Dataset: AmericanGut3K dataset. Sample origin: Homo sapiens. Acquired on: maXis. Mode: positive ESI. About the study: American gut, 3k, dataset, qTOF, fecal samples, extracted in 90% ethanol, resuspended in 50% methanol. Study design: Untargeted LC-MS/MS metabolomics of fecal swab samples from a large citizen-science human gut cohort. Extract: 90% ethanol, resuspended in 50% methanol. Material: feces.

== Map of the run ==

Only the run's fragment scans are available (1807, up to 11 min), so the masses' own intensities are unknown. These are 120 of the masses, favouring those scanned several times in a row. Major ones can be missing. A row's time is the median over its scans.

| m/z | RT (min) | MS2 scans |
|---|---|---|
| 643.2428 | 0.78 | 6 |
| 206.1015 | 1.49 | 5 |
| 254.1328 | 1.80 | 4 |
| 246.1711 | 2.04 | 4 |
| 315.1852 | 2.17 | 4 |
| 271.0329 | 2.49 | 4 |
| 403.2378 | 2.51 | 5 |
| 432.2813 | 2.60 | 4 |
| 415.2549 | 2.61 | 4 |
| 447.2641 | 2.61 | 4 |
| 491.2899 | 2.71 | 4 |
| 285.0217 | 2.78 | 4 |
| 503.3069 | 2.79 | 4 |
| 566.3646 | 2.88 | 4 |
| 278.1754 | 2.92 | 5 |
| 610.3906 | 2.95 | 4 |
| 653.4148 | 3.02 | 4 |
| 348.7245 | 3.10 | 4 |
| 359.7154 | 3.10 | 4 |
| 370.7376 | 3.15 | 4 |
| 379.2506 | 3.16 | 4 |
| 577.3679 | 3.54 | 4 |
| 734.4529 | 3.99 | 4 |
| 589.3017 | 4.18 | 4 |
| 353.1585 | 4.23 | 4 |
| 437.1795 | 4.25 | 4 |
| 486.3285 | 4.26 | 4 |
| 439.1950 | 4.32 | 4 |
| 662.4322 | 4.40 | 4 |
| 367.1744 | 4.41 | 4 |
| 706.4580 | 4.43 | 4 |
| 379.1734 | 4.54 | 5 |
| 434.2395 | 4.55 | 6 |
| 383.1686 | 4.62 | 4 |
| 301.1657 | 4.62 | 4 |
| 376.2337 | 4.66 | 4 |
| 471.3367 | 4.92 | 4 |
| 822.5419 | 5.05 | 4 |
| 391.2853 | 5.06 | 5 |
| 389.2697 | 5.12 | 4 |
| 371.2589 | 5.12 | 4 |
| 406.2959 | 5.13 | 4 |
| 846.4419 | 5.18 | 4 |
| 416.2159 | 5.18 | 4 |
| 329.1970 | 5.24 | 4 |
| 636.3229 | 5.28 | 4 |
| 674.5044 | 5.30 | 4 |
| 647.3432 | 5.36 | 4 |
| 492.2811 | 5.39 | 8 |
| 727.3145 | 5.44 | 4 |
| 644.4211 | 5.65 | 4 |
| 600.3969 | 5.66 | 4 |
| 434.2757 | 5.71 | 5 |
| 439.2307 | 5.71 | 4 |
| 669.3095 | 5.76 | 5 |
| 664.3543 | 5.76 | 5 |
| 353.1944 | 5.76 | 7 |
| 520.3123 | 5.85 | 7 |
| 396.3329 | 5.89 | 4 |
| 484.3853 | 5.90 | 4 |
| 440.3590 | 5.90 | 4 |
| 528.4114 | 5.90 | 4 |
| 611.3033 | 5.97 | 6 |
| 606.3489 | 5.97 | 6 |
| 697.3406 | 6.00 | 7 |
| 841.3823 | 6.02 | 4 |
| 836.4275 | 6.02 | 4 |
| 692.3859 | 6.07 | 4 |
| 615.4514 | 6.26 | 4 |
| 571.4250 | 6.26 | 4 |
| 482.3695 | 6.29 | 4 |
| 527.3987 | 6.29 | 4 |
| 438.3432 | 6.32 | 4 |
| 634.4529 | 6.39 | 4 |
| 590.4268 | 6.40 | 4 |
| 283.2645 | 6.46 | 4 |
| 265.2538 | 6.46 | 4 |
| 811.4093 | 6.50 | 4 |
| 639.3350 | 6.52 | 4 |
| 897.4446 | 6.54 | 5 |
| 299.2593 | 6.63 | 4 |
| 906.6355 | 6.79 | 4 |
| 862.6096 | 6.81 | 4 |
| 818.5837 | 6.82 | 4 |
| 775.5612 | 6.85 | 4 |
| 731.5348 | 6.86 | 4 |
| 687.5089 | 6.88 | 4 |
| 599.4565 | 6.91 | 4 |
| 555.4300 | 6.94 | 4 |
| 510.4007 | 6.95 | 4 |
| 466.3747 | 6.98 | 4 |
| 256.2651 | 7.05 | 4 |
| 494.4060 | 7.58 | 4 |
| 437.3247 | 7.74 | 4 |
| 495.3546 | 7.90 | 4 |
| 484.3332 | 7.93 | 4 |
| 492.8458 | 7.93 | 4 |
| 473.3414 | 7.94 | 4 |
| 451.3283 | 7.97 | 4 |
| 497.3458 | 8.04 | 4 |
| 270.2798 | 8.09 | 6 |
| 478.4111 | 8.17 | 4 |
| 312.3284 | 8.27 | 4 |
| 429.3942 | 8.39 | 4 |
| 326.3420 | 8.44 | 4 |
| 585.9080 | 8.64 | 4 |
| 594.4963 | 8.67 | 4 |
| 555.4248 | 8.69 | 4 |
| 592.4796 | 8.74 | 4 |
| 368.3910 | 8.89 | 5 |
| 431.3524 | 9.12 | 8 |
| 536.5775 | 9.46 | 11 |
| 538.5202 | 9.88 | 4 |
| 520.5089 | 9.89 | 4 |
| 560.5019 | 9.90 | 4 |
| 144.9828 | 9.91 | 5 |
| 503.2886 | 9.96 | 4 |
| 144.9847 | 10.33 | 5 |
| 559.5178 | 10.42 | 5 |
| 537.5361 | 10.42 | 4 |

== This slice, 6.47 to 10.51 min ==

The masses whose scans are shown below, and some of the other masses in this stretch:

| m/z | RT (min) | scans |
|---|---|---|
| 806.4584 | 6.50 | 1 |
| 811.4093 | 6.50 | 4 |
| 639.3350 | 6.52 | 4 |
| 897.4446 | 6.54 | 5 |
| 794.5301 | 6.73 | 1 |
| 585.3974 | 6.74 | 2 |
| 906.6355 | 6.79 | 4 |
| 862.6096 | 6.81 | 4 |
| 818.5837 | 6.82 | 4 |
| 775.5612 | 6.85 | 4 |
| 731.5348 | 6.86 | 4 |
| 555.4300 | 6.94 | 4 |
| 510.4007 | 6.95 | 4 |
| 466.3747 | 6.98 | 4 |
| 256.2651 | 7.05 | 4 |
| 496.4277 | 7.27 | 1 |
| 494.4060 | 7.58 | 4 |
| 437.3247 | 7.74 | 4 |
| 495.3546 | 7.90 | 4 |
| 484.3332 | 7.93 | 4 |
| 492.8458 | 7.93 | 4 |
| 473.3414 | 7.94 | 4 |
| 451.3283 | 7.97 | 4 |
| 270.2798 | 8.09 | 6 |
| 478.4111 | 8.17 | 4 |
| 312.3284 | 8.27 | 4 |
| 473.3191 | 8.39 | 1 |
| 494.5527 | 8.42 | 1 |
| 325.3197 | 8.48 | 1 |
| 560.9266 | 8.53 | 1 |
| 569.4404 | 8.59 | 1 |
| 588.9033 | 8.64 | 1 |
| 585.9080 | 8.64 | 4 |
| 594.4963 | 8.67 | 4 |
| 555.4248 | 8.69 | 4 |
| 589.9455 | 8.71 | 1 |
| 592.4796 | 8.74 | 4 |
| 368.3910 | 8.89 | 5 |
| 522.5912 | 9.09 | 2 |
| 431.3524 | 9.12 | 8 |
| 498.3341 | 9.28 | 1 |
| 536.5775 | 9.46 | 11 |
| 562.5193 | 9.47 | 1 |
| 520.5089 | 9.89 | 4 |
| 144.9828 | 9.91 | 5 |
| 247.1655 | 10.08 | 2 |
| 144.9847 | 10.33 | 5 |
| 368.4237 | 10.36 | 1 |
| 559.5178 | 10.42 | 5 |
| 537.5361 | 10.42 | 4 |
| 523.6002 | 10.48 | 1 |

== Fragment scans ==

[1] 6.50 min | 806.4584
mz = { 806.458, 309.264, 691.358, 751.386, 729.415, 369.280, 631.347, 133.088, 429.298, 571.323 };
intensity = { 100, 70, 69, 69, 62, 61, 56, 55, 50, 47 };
Best ion formula, uncertain: C39H68NO16+. A better scan would help confirm this.

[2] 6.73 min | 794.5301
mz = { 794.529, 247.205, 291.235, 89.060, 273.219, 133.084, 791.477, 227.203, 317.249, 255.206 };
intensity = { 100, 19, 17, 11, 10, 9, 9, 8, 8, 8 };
Low-mass fragments fit 89.060 C4H9O2+. Often a marker: 89.060 (polyethylene glycol unit); isomers are possible. Formula: undetermined. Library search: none.

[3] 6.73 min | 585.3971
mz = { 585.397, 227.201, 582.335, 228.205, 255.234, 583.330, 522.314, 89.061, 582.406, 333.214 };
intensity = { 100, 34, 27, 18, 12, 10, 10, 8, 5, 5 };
Formula: undetermined. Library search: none.

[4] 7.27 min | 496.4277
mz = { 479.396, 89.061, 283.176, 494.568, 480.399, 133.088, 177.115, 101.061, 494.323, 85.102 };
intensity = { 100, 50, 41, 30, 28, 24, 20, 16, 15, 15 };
Low-mass fragments fit 85.102 C6H13+. Formula: undetermined. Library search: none.

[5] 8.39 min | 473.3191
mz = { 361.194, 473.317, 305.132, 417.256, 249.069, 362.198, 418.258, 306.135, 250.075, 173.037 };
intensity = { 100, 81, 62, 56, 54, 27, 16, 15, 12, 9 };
C29H46O3P+; most likely C29H45O3P as [M+H]+. No structure assigned.

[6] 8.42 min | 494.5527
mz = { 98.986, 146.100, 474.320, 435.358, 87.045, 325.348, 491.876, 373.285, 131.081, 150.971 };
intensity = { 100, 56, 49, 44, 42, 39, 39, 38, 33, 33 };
Low-mass fragments fit 131.081 C5H11N2O2+. Formula: undetermined. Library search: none.

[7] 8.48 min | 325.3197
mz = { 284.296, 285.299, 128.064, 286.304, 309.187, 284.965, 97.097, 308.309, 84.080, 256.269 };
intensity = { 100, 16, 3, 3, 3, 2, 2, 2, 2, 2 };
Best ion formula, uncertain: C20H41N2O+. A better scan would help confirm this.
Peaks: 284.296: C18H38NO+ loss of C2H3N

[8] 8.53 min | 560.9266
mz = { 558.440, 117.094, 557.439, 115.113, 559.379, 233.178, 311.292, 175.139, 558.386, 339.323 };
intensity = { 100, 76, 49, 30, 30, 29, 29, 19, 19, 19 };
Formula: undetermined. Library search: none.

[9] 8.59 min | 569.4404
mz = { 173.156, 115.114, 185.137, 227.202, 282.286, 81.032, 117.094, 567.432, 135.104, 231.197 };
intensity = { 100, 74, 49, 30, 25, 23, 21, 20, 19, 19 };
Formula: undetermined. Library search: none.

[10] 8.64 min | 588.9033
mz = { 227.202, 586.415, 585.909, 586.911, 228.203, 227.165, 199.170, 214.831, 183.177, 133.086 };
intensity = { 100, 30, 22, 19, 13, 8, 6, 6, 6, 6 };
Formula: undetermined. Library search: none.

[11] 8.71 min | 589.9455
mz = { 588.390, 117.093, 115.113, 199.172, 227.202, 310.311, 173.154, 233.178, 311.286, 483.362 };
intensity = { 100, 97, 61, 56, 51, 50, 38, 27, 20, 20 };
Low-mass fragments fit 173.154 C10H21O2+, 115.113 C7H15O+. Formula: undetermined. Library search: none.

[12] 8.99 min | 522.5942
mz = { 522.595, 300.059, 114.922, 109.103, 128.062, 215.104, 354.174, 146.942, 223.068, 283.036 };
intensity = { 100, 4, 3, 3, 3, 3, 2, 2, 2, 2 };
Best ion formula, uncertain: C36H76N+. A better scan would help confirm this.

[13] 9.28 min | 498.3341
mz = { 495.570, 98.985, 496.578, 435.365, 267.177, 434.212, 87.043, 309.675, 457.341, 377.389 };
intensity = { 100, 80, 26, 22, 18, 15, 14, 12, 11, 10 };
Low-mass fragments fit 87.043 C4H7O2+. Formula: undetermined. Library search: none.

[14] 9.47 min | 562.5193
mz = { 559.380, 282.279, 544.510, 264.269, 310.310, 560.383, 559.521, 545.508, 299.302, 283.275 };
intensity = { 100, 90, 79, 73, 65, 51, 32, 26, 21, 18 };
ceramide; Cer 18:1;O2/18:2; C36H67NO3; [M+H]+. Double-bond positions are not determined.
Peaks: 264.269: C18H34N+ | 282.279: C18H36NO+ | 310.310: C20H40NO+ | 544.510: C36H66NO2+ loss of H2O

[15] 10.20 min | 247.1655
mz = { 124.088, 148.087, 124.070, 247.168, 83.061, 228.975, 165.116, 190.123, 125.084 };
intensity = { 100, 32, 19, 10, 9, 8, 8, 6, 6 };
Ion formula C11H23N2O4+; adduct and structure open.
Peaks: 83.061: C4H7N2+ | 148.087: C10H12O+• | 247.168: C11H23N2O4+ precursor

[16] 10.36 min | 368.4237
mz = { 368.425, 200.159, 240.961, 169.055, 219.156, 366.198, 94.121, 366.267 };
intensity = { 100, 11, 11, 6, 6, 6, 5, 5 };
Best ion formula, uncertain: C25H54N+. A better scan would help confirm this.

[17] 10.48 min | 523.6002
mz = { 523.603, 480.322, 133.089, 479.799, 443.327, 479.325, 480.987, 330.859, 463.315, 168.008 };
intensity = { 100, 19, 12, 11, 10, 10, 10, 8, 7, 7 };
Best ion formula, uncertain: C36H76N+. What was isolated is the M+1 isotope of that ion.

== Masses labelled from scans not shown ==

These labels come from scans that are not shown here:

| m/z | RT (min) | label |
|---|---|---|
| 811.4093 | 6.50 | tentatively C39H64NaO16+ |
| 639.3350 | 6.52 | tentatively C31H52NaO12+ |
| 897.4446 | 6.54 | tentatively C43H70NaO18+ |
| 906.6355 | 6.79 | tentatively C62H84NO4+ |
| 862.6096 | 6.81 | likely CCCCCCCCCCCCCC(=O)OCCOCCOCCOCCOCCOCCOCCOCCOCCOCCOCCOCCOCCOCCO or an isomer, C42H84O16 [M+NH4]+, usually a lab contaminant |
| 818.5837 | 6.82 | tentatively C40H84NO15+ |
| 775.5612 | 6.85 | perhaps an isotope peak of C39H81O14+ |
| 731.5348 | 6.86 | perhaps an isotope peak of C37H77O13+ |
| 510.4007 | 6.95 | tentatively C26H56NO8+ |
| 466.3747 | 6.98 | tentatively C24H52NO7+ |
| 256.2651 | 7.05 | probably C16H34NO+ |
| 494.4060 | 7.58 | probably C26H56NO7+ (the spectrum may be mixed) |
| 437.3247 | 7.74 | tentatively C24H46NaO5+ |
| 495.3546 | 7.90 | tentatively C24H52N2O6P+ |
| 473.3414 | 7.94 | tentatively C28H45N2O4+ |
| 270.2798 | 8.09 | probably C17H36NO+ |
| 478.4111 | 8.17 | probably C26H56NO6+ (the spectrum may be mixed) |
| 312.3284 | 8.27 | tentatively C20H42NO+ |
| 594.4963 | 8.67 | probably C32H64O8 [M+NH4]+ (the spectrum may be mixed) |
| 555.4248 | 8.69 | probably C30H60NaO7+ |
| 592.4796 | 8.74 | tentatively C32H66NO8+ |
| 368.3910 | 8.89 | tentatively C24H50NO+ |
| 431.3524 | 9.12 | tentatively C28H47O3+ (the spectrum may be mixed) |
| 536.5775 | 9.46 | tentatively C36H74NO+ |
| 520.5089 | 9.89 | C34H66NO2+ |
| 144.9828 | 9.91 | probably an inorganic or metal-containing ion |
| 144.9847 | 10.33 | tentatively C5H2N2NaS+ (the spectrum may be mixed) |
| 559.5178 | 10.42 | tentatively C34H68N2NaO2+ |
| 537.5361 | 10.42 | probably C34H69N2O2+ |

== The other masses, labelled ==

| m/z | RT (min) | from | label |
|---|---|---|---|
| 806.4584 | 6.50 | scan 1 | tentatively C39H68NO16+ |
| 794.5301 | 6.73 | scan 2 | unlabelled |
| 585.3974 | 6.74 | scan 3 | unlabelled |
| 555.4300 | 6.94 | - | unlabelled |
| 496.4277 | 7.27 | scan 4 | unlabelled |
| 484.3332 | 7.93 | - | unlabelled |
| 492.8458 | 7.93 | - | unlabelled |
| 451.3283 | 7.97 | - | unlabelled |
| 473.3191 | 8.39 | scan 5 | probably C29H45O3P [M+H]+ |
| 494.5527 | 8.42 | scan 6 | unlabelled |
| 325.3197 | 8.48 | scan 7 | tentatively C20H41N2O+ |
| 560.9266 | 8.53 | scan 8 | unlabelled |
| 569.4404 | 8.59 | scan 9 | unlabelled |
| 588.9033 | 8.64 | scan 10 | unlabelled |
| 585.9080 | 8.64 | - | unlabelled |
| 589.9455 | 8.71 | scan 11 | unlabelled |
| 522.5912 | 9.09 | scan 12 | tentatively C36H76N+ |
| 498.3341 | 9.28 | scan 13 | unlabelled |
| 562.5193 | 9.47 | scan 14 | Cer 18:1;O2/18:2, C36H67NO3 [M+H]+ |
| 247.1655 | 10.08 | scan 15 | C11H23N2O4+ |
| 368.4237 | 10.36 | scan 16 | tentatively C25H54N+ |
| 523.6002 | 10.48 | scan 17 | perhaps an isotope peak of C36H76N+ |